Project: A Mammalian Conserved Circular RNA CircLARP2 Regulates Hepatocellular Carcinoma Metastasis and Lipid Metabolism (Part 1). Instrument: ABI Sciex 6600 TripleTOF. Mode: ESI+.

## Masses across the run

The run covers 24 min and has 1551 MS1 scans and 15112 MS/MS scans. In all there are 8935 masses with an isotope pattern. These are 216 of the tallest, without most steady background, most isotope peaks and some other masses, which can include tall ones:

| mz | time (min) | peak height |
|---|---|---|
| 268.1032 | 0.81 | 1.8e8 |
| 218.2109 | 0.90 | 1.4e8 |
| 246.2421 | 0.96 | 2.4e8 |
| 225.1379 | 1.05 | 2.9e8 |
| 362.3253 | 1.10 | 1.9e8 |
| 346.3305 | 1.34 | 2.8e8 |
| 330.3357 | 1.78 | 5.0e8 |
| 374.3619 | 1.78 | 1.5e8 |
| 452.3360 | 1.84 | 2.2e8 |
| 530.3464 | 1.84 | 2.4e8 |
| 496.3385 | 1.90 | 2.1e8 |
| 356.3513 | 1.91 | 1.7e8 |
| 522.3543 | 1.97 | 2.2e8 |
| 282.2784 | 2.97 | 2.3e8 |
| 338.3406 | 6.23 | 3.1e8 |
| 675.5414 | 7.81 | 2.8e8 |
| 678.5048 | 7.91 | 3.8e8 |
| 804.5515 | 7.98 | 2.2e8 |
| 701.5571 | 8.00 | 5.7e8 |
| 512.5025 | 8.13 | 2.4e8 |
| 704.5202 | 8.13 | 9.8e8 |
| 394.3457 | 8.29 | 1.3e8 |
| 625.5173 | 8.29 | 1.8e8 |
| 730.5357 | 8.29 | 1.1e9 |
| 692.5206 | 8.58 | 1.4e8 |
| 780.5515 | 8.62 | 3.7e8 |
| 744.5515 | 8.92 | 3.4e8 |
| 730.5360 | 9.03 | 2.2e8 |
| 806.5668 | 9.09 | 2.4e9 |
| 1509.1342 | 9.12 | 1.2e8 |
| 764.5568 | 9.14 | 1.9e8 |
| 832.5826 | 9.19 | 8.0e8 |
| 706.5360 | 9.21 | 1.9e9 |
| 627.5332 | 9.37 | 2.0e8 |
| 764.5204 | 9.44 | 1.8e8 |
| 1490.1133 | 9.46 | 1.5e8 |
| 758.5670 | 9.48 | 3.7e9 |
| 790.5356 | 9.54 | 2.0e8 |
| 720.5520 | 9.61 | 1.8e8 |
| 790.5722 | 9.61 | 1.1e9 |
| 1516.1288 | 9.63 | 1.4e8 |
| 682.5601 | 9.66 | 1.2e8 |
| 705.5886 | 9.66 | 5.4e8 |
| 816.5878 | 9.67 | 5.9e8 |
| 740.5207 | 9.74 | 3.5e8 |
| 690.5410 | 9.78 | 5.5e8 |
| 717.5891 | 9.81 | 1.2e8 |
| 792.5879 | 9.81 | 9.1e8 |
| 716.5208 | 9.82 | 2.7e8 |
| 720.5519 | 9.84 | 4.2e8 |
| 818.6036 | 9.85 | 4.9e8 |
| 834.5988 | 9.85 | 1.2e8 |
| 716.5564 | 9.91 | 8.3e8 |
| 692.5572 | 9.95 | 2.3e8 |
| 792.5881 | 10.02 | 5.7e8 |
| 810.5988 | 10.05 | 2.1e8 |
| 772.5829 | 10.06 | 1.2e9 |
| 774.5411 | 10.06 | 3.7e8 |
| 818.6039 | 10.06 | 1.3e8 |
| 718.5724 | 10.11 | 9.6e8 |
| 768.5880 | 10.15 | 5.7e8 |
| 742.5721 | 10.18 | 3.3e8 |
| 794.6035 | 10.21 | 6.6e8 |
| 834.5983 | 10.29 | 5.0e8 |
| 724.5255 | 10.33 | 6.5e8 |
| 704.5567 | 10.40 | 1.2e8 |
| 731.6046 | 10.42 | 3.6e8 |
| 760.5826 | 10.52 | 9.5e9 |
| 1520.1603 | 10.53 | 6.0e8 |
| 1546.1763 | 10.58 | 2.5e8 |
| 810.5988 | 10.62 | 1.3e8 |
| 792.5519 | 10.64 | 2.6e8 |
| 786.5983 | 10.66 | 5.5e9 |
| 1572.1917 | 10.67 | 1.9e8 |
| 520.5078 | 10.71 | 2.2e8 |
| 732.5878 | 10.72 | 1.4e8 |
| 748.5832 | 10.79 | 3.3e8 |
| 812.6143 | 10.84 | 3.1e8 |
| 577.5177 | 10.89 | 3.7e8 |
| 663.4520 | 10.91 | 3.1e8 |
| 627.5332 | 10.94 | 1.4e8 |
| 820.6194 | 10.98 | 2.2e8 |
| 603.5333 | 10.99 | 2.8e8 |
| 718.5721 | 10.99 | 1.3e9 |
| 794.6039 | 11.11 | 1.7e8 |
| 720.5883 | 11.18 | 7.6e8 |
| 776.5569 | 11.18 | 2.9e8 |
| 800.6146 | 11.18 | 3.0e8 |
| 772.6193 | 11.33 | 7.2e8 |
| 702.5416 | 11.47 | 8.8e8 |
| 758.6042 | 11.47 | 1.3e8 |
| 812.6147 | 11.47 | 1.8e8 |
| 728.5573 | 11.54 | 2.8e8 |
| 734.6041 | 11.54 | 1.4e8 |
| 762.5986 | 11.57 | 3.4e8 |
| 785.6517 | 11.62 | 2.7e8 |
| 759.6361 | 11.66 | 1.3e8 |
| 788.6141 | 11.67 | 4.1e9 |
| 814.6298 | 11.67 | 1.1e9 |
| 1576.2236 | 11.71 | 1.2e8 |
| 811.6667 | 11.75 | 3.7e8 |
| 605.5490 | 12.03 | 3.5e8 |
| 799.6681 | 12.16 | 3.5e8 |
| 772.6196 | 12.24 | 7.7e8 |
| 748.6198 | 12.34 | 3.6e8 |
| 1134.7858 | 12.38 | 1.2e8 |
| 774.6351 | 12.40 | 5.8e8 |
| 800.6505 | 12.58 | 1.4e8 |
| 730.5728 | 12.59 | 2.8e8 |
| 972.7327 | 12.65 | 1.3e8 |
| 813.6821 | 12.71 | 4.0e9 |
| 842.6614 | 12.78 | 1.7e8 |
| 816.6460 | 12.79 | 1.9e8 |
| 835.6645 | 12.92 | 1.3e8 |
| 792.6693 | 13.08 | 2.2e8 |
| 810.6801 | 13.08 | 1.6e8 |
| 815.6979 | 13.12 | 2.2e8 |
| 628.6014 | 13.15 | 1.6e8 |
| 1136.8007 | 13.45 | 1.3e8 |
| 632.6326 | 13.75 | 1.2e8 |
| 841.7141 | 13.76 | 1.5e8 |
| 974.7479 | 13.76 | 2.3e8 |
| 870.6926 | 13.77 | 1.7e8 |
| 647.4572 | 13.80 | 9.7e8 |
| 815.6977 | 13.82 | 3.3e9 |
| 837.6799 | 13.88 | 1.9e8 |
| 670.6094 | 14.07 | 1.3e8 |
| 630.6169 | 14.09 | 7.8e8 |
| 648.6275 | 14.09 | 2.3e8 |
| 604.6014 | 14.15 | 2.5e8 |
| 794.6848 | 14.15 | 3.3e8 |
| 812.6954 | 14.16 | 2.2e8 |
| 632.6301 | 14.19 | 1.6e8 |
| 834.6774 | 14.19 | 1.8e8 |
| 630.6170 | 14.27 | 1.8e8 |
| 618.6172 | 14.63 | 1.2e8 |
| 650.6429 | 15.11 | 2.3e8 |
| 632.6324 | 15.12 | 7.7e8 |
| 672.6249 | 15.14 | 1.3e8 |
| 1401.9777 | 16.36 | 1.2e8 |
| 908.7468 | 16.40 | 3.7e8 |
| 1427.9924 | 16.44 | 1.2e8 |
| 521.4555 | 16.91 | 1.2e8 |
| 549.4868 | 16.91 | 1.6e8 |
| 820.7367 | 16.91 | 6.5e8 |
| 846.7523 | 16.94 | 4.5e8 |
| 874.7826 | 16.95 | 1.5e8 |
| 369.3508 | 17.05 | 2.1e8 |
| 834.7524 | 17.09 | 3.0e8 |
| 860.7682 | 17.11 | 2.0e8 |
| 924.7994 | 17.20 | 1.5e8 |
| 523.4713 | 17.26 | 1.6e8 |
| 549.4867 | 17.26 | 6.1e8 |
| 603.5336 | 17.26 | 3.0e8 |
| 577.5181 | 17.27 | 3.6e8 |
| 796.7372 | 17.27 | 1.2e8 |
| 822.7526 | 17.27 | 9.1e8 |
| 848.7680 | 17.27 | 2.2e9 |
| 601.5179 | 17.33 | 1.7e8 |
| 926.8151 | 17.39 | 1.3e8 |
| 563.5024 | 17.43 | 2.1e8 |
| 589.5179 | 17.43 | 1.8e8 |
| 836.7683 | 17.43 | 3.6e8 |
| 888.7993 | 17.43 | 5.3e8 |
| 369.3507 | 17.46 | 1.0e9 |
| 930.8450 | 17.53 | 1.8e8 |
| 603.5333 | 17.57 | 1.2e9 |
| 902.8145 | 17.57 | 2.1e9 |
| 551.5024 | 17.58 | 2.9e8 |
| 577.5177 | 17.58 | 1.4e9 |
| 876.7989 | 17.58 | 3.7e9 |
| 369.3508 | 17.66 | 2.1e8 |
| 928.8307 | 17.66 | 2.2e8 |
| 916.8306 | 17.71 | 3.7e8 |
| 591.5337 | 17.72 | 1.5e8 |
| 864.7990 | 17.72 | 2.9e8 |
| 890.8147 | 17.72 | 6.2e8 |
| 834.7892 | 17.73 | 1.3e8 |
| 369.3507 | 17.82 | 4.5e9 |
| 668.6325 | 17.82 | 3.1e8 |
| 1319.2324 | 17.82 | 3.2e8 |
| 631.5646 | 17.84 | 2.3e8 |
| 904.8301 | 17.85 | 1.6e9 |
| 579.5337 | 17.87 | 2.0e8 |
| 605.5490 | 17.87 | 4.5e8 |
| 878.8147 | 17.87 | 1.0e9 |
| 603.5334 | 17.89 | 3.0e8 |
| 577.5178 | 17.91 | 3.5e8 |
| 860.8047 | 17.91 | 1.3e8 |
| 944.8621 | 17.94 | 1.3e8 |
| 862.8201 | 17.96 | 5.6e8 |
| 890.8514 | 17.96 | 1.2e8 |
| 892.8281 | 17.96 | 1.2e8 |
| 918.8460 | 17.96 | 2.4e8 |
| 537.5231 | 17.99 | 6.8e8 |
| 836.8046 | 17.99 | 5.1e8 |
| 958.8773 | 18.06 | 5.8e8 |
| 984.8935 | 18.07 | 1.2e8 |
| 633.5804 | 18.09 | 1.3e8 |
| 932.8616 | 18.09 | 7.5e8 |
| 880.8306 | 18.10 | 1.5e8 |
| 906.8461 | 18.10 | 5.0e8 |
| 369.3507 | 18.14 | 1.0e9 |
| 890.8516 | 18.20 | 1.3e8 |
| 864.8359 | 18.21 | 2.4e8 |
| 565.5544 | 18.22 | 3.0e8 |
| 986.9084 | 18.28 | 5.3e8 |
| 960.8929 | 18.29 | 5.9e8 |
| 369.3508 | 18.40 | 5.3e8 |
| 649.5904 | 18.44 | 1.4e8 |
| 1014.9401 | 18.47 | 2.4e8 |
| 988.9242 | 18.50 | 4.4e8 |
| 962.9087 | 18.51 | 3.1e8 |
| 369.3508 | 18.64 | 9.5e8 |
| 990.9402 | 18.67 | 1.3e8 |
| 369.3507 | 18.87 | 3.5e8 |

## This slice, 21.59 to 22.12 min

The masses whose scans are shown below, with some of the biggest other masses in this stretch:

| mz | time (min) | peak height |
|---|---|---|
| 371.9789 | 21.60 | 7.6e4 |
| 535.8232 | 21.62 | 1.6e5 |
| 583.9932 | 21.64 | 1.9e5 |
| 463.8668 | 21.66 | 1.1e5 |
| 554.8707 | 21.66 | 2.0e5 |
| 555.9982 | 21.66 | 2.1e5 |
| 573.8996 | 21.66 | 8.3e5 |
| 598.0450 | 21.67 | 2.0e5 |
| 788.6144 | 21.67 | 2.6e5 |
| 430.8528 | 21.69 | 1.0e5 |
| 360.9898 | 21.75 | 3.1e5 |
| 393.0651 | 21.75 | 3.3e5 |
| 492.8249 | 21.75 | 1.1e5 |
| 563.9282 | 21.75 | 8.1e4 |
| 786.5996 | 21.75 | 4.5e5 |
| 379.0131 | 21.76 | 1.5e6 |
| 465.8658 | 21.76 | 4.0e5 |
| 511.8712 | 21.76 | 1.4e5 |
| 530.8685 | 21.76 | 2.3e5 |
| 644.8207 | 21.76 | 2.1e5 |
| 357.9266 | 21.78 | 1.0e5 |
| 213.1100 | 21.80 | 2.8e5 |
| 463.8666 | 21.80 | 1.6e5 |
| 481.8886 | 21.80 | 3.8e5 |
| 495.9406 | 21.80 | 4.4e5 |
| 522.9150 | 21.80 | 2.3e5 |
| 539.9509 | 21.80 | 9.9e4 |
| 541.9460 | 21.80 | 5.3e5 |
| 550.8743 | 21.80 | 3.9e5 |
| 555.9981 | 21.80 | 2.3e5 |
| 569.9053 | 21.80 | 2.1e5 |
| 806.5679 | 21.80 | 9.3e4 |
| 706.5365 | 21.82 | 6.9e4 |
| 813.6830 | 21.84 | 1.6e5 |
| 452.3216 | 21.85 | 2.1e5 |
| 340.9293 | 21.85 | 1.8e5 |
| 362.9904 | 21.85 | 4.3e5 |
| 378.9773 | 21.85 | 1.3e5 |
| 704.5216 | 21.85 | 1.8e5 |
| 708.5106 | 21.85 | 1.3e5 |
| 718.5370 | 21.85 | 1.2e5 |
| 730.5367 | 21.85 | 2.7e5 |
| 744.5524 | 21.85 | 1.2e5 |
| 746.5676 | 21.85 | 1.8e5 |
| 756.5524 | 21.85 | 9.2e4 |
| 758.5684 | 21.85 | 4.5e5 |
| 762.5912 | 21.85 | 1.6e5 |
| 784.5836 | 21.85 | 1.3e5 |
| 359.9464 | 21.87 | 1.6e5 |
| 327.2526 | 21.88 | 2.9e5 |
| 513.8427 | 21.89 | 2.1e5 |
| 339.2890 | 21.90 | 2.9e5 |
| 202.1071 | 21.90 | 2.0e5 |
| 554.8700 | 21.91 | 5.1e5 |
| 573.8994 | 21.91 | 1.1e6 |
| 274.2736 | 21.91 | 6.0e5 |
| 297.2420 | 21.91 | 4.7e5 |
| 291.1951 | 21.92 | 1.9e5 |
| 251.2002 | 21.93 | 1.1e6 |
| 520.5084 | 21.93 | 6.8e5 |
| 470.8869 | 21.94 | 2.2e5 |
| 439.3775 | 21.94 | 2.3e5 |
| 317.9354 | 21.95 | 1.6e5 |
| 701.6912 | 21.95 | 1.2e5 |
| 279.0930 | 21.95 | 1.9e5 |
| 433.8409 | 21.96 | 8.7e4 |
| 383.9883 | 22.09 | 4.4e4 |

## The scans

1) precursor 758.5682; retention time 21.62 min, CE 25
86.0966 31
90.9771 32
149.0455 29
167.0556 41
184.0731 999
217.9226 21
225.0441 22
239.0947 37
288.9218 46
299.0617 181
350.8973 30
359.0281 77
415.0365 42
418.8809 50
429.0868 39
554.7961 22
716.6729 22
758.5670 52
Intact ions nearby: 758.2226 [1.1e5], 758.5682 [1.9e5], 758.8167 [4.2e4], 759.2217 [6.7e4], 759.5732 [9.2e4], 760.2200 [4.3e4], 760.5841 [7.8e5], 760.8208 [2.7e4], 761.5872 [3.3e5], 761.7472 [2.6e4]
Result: Lipid: PC 34:2 (C42H80NO8P, [M+H]+).
Peak formulas, by exact mass: 184.0731: C5H15NO4P+; 758.5670: C42H81NO8P+ (precursor)

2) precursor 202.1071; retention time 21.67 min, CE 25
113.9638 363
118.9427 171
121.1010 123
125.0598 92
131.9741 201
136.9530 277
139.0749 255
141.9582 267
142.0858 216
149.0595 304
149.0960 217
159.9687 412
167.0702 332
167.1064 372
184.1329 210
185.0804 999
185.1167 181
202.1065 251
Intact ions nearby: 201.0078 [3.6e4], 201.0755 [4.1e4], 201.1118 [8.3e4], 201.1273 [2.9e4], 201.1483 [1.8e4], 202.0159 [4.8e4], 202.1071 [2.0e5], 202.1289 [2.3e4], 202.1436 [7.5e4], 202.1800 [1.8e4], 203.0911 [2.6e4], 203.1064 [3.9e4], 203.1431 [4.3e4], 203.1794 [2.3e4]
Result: Composition C9H16NO4+; not identified further.

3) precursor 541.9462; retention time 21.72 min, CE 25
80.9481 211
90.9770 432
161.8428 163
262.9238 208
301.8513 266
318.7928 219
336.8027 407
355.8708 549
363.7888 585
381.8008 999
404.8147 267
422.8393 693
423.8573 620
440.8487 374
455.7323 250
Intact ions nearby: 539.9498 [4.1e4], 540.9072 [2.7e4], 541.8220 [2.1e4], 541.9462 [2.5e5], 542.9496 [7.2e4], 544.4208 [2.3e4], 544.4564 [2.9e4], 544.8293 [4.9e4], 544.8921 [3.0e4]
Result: Reads as inorganic or metal-containing ion.

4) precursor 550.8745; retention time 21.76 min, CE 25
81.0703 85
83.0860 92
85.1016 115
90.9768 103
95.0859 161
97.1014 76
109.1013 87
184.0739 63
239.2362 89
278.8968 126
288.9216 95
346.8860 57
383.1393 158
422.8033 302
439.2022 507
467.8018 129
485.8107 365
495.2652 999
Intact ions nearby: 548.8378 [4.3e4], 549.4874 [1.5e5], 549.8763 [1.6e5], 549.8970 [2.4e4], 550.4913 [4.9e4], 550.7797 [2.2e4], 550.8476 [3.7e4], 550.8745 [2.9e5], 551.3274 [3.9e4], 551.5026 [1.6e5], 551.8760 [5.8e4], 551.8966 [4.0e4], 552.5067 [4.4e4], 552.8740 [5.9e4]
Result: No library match. Formula: undetermined. Fragments with one fitting formula: 109.1013 C8H13+, 97.1014 C7H13+, 95.0859 C7H11+, 85.1016 C6H13+, 83.0860 C6H11+, 81.0703 C6H9+.

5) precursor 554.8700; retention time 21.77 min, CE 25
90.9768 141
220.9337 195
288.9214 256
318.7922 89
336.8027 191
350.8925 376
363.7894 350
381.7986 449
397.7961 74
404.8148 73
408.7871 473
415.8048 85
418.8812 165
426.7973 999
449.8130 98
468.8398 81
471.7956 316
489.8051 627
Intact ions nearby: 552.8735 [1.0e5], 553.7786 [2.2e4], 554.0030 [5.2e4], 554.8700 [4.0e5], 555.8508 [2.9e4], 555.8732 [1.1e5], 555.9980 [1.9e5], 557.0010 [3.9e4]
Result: Reads as inorganic or metal-containing ion.

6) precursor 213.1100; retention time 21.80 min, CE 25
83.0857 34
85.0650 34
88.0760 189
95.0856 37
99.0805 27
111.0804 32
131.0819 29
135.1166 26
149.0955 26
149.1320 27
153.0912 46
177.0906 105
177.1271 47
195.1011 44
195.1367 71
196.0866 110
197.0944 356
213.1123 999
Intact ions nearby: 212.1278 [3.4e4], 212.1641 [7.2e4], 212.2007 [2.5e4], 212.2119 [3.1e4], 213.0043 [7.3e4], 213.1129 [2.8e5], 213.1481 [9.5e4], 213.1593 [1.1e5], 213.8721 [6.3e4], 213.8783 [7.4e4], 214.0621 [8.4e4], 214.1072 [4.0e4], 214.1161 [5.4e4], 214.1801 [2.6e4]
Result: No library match. Formula: undetermined. Fragments with one fitting formula: 135.1166 C10H15+, 99.0805 C6H11O+, 88.0760 C4H10NO+, 85.0650 C5H9O+, 83.0857 C6H11+. The spectrum may be mixed.

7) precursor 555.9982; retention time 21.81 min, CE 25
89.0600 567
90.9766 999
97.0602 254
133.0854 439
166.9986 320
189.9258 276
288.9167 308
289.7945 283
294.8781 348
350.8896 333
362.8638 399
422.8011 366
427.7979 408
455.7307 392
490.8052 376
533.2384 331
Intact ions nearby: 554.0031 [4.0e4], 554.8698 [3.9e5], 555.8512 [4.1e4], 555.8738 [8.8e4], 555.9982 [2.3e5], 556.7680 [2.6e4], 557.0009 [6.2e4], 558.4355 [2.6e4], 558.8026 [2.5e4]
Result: Reads as inorganic or metal-containing ion.

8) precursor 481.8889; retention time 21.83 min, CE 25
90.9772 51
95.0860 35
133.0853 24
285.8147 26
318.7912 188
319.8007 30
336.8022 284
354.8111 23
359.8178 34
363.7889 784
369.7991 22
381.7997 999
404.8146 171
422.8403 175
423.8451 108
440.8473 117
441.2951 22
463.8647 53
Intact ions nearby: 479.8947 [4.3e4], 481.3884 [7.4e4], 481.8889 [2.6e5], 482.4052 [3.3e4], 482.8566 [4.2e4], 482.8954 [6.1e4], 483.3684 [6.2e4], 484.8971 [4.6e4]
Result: Reads as inorganic or metal-containing ion.

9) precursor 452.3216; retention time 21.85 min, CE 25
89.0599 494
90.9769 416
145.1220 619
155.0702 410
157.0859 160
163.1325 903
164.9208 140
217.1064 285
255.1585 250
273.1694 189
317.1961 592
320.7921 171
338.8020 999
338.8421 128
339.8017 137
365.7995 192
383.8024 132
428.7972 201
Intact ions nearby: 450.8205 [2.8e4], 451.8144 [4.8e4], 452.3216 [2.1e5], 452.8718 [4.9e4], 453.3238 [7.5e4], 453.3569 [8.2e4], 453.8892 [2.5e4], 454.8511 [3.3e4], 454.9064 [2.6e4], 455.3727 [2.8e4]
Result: Tentative composition C22H46NO8+. Much of the strong signal is not assigned to this ion.

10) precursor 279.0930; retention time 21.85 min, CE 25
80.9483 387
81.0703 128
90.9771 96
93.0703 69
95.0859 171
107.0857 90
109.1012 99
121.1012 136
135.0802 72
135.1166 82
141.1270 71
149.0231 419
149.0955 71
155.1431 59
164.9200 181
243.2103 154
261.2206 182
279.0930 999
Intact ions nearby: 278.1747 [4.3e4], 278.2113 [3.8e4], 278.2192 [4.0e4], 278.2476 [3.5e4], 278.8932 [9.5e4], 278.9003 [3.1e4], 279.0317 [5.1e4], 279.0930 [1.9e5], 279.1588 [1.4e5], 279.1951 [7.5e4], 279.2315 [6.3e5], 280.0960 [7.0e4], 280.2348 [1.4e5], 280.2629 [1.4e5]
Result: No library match. Formula: undetermined. The spectrum may be mixed.

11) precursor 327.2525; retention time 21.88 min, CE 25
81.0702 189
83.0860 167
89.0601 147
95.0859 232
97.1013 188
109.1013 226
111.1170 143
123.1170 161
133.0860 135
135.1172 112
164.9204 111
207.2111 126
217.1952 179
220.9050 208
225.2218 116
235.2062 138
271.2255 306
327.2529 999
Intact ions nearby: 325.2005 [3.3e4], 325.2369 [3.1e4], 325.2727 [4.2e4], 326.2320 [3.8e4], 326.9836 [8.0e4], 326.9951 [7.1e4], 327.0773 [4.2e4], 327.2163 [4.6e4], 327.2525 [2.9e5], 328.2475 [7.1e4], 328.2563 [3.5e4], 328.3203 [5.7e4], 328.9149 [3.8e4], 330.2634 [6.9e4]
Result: Composition C19H35O4+; not identified further. This scan alone may not settle the call.
Peak formulas, by exact mass: 81.0702: C6H9+; 83.0860: C6H11+; 95.0859: C7H11+; 97.1013: C7H13+; 109.1013: C8H13+; 111.1170: C8H15+; 123.1170: C9H15+; 135.1172: C10H15+ (loss of C9H20O4); 207.2111: C15H27+ (loss of C4H8O4); 217.1952: C16H25+; 225.2218: C15H29O+ (loss of C4H6O3); 235.2062: C16H27O+ (loss of C3H8O3); 327.2529: C19H35O4+ (precursor)

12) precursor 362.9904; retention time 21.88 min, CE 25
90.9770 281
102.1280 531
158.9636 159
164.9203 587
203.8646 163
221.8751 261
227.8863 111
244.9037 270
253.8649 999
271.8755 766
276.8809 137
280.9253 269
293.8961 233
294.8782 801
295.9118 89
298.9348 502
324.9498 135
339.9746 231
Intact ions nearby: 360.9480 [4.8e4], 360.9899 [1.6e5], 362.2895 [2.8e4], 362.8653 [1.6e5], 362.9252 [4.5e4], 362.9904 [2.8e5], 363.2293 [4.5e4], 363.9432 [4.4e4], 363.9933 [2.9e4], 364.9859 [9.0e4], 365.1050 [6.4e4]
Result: Reads as inorganic or metal-containing ion.

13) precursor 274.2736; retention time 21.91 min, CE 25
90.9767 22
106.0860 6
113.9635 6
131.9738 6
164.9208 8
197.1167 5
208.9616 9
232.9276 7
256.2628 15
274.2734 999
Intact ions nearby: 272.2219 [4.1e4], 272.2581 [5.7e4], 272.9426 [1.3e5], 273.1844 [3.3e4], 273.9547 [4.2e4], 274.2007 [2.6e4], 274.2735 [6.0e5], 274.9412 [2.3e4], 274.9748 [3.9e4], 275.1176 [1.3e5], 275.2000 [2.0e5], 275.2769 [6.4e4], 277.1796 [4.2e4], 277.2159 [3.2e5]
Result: Tentative composition C16H36NO2+.

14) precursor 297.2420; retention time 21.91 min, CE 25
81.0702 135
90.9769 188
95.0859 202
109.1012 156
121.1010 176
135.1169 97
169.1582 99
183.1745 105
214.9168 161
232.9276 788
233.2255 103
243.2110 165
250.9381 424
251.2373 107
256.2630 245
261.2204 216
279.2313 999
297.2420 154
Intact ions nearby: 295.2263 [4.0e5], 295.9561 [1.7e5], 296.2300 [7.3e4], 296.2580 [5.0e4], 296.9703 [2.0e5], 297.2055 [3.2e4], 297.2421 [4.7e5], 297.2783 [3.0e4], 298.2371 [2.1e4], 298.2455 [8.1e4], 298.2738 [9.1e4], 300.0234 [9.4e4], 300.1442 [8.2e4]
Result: Composition C18H33O3+; not identified further.

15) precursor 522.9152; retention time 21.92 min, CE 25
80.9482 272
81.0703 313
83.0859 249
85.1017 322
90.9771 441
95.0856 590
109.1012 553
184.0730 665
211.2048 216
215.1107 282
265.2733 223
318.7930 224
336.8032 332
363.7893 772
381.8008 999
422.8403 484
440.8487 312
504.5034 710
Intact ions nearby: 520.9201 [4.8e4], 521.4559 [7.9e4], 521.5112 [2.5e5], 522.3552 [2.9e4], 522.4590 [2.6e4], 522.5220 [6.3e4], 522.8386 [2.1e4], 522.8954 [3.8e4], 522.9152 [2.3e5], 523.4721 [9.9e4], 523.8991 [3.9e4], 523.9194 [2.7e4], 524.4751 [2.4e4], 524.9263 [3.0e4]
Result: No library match. Formula: undetermined. Fragments with one fitting formula: 109.1012 C8H13+, 95.0856 C7H11+, 85.1017 C6H13+, 83.0859 C6H11+, 81.0703 C6H9+.

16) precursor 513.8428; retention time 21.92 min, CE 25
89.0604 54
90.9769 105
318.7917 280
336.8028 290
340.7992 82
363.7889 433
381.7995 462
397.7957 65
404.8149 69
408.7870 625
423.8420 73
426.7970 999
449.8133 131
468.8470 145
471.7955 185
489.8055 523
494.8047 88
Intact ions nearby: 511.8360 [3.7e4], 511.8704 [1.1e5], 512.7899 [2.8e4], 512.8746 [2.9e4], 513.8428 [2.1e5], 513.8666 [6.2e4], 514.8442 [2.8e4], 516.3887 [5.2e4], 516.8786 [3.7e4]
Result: Reads as inorganic or metal-containing ion.

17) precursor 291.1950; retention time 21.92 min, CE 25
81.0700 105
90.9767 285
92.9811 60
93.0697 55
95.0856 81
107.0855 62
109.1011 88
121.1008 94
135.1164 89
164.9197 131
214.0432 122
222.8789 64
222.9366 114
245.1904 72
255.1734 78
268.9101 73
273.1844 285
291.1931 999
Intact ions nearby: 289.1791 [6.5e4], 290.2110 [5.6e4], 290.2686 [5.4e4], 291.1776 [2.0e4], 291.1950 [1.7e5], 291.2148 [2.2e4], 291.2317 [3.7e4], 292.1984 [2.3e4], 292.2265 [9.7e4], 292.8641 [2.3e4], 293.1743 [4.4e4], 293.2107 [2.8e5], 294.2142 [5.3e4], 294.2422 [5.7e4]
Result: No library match. Formula: undetermined. Mass differences fit H2O to 273.1844, CH2O2 to 245.1904. Fragments with one fitting formula: 135.1164 C10H15+, 121.1008 C9H13+, 109.1011 C8H13+, 107.0855 C8H11+, 95.0856 C7H11+, 93.0697 C7H9+, 81.0700 C6H9+.

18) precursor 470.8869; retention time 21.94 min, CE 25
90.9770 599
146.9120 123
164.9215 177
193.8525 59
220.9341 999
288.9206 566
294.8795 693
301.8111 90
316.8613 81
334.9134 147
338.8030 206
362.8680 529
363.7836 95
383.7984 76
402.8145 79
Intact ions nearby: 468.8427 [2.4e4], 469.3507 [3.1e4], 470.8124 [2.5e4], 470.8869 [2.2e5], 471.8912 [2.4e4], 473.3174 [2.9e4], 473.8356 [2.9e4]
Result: Reads as inorganic or metal-containing ion.

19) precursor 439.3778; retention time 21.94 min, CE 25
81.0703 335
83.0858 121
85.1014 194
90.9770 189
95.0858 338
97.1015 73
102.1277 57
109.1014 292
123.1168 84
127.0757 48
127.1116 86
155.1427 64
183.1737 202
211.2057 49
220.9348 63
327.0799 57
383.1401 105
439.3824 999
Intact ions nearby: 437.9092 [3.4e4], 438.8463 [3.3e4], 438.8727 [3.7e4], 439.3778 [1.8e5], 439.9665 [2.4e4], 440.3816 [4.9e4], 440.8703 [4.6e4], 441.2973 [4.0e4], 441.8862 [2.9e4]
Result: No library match. Formula: undetermined. Fragments with one fitting formula: 155.1427 C10H19O+, 127.1116 C8H15O+, 127.0757 C7H11O2+, 123.1168 C9H15+, 109.1014 C8H13+, 102.1277 C6H16N+, 97.1015 C7H13+, 95.0858 C7H11+, 85.1014 C6H13+, 83.0858 C6H11+, 81.0703 C6H9+.

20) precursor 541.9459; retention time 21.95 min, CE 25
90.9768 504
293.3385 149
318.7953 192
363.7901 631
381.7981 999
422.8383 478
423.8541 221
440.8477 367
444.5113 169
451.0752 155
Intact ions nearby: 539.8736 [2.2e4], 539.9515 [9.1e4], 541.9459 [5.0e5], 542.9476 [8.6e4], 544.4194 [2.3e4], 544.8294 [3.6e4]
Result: Reads as inorganic or metal-containing ion.

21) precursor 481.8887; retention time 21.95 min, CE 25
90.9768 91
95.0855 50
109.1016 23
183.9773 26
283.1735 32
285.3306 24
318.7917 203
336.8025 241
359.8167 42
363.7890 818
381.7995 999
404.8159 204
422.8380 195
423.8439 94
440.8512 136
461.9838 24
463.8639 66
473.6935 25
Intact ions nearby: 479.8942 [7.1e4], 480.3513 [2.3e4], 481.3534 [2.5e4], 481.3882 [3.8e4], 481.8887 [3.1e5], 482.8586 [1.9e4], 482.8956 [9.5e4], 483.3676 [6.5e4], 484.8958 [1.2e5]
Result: Reads as inorganic or metal-containing ion.

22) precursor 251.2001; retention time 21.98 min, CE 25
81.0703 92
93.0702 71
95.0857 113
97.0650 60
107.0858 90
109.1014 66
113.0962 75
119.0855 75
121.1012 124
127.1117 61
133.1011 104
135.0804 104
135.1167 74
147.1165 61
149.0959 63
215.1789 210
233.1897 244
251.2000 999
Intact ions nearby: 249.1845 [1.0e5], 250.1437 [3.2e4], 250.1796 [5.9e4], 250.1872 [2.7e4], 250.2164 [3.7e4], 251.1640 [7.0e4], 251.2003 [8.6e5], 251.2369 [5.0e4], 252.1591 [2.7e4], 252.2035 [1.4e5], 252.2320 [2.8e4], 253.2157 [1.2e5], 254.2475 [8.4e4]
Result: Composition C16H27O2+; not identified further.
Peak formulas, by exact mass: 81.0703: C6H9+ (loss of C10H18O2); 93.0702: C7H9+ (loss of C9H18O2); 95.0857: C7H11+ (loss of C9H16O2); 97.0650: C6H9O+ (loss of C10H18O); 107.0858: C8H11+ (loss of C8H16O2); 109.1014: C8H13+ (loss of C8H14O2); 113.0962: C7H13O+ (loss of C9H14O); 119.0855: C9H11+ (loss of C7H16O2); 121.1012: C9H13+ (loss of C7H14O2); 127.1117: C8H15O+ (loss of C8H12O); 133.1011: C10H13+ (loss of C6H14O2); 135.0804: C9H11O+ (loss of C7H16O); 135.1167: C10H15+ (loss of C6H12O2); 147.1165: C11H15+ (loss of C5H12O2); 149.0959: C10H13O+ (loss of C6H14O); 215.1789: C16H23+ (loss of 2 H2O); 233.1897: C16H25O+ (loss of H2O); 251.2000: C16H27O2+ (precursor)

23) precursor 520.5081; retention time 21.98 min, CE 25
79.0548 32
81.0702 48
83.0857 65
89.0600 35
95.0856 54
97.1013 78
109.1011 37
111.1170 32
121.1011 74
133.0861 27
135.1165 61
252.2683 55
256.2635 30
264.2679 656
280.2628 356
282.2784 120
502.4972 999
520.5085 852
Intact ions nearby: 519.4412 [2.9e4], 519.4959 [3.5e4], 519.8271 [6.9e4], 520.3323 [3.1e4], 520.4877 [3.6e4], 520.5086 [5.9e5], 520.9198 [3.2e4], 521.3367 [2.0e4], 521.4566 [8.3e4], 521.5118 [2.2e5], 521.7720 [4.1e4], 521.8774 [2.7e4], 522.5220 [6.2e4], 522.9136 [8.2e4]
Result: Lipid: Cer 18:1;O2/16:0 (C34H67NO3, [M+H-H2O]+).
Peak formulas, by exact mass: 81.0702: C6H9+; 83.0857: C6H11+; 95.0856: C7H11+; 97.1013: C7H13+; 121.1011: C9H13+; 135.1165: C10H15+; 252.2683: C17H34N+; 264.2679: C18H34N+; 280.2628: C18H34NO+; 502.4972: C34H64NO+ (loss of H2O); 520.5085: C34H66NO2+ (precursor)

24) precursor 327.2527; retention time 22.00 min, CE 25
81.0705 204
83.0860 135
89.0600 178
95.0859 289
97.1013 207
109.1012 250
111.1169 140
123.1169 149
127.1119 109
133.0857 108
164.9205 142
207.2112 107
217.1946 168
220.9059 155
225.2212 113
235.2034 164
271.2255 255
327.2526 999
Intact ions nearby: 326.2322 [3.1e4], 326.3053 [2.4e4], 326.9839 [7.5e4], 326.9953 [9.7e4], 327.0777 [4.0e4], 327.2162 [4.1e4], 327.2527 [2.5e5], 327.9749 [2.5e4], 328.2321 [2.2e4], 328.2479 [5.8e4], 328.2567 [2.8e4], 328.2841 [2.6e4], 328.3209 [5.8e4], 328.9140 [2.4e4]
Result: Composition C19H35O4+; not identified further.
Peak formulas, by exact mass: 81.0705: C6H9+; 83.0860: C6H11+; 95.0859: C7H11+; 97.1013: C7H13+; 109.1012: C8H13+; 111.1169: C8H15+; 123.1169: C9H15+; 127.1119: C8H15O+; 207.2112: C15H27+ (loss of C4H8O4); 217.1946: C16H25+; 225.2212: C15H29O+ (loss of C4H6O3); 327.2526: C19H35O4+ (precursor)

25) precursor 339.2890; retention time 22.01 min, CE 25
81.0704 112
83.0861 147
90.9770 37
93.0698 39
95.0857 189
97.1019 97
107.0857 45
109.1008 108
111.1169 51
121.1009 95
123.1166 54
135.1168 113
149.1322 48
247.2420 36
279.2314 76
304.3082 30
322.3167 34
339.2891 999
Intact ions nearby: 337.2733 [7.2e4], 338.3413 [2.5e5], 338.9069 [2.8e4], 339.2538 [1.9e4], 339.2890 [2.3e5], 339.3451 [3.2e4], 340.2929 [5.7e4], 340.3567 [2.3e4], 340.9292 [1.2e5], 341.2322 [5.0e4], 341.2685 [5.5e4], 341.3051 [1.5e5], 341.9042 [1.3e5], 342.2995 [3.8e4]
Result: Composition C21H39O3+; not identified further.
Peak formulas, by exact mass: 81.0704: C6H9+; 83.0861: C6H11+; 93.0698: C7H9+; 95.0857: C7H11+; 97.1019: C7H13+; 107.0857: C8H11+; 109.1008: C8H13+; 111.1169: C8H15+; 121.1009: C9H13+; 123.1166: C9H15+; 135.1168: C10H15+; 149.1322: C11H17+ (loss of C10H22O3); 247.2420: C18H31+ (loss of C3H8O3); 279.2314: C18H31O2+ (loss of C3H8O); 339.2891: C21H39O3+ (precursor)

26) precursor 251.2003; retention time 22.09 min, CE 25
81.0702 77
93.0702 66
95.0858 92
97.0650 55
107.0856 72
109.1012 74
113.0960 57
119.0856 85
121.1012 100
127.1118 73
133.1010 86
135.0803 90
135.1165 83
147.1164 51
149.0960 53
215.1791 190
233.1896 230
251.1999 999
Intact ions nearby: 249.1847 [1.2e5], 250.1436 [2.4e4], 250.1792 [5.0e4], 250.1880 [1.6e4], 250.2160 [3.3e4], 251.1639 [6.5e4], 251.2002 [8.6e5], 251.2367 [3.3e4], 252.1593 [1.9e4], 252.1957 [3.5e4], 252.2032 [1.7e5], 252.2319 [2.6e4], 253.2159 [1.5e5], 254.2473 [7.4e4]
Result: Composition C16H27O2+; not identified further.
Peak formulas, by exact mass: 81.0702: C6H9+ (loss of C10H18O2); 93.0702: C7H9+ (loss of C9H18O2); 95.0858: C7H11+ (loss of C9H16O2); 97.0650: C6H9O+ (loss of C10H18O); 107.0856: C8H11+ (loss of C8H16O2); 109.1012: C8H13+ (loss of C8H14O2); 113.0960: C7H13O+ (loss of C9H14O); 119.0856: C9H11+ (loss of C7H16O2); 121.1012: C9H13+ (loss of C7H14O2); 127.1118: C8H15O+ (loss of C8H12O); 133.1010: C10H13+ (loss of C6H14O2); 135.0803: C9H11O+ (loss of C7H16O); 135.1165: C10H15+ (loss of C6H12O2); 147.1164: C11H15+ (loss of C5H12O2); 149.0960: C10H13O+ (loss of C6H14O); 215.1791: C16H23+ (loss of 2 H2O); 233.1896: C16H25O+ (loss of H2O); 251.1999: C16H27O2+ (precursor)

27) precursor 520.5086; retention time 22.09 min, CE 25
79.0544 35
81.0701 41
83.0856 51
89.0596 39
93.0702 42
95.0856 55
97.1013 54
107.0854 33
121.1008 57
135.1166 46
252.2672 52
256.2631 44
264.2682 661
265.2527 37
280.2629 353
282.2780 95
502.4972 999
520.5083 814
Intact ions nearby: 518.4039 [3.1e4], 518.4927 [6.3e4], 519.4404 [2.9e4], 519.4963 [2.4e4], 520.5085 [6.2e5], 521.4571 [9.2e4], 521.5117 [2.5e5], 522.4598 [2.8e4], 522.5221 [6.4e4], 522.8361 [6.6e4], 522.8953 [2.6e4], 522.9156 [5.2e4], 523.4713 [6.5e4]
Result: Fragments are those of a ceramide. Mass fits Cer 18:1;O2/16:0, C34H67NO3, as [M+H-H2O]+.
Peak formulas, by exact mass: 81.0701: C6H9+; 83.0856: C6H11+; 93.0702: C7H9+; 95.0856: C7H11+; 97.1013: C7H13+; 121.1008: C9H13+; 135.1166: C10H15+; 256.2631: C16H34NO+; 264.2682: C18H34N+; 280.2629: C18H34NO+; 502.4972: C34H64NO+ (loss of H2O); 520.5083: C34H66NO2+ (precursor)

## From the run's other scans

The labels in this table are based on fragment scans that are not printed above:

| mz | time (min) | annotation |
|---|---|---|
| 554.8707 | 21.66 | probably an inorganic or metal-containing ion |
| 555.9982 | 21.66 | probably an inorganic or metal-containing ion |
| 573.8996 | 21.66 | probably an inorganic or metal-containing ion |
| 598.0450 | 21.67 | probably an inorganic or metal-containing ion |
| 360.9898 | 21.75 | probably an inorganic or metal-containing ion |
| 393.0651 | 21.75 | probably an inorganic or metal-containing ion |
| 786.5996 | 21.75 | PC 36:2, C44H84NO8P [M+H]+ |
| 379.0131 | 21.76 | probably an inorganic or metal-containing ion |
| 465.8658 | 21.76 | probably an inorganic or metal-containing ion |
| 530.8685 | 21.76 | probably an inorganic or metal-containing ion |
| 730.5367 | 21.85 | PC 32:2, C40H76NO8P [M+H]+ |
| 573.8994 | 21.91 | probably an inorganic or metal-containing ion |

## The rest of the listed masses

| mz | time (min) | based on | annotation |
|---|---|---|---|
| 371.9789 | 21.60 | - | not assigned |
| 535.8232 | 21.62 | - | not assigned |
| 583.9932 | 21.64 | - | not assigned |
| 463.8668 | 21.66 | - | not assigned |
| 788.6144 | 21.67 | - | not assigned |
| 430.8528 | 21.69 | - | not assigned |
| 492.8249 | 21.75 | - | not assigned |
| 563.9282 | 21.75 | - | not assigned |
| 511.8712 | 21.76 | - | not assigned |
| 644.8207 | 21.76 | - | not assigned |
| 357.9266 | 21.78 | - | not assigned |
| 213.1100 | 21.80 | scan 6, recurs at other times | not assigned (perhaps background, or a peak's tail) |
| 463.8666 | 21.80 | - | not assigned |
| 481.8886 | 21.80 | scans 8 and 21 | probably an inorganic or metal-containing ion |
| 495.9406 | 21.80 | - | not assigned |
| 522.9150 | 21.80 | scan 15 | not assigned |
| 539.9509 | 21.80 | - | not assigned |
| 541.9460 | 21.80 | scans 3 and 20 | probably an inorganic or metal-containing ion |
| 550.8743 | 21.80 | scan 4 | not assigned |
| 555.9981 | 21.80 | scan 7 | probably an inorganic or metal-containing ion |
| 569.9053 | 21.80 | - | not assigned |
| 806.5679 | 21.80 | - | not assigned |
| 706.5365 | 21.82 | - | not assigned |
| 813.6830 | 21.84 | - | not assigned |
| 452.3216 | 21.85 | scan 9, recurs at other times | tentatively C22H46NO8+ (the spectrum may be mixed) (perhaps background, or a peak's tail) |
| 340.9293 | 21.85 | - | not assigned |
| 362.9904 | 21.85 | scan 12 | probably an inorganic or metal-containing ion |
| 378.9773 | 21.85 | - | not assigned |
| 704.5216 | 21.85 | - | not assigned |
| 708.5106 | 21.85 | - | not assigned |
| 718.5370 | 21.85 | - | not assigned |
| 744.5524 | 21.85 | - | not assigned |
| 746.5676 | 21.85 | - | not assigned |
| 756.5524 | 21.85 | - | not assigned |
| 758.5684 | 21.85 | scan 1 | PC 34:2, C42H80NO8P [M+H]+ |
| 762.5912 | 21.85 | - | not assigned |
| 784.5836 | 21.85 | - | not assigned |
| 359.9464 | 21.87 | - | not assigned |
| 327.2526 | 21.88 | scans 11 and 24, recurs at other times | probably C19H35O4+ (perhaps background, or a peak's tail) |
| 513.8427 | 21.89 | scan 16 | probably an inorganic or metal-containing ion |
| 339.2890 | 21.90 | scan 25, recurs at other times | C21H39O3+ (perhaps background, or a peak's tail) |
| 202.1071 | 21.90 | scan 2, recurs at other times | probably C9H16NO4+ (perhaps background, or a peak's tail) |
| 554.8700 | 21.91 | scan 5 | probably an inorganic or metal-containing ion |
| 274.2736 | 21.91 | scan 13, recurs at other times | tentatively C16H36NO2+ (perhaps background, or a peak's tail) |
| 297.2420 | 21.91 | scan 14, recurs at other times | probably C18H33O3+ (perhaps background, or a peak's tail) |
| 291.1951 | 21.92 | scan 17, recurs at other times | not assigned (perhaps background, or a peak's tail) |
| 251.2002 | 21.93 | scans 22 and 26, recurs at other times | C16H27O2+ (perhaps background, or a peak's tail) |
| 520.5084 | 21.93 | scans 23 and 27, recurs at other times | Cer 18:1;O2/16:0, C34H67NO3 [M+H-H2O]+ (perhaps background, or a peak's tail) |
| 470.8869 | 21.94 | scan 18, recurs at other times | probably an inorganic or metal-containing ion (perhaps background, or a peak's tail) |
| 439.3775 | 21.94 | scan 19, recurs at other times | not assigned (perhaps background, or a peak's tail) |
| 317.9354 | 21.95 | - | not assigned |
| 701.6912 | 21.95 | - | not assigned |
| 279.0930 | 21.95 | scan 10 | not assigned |
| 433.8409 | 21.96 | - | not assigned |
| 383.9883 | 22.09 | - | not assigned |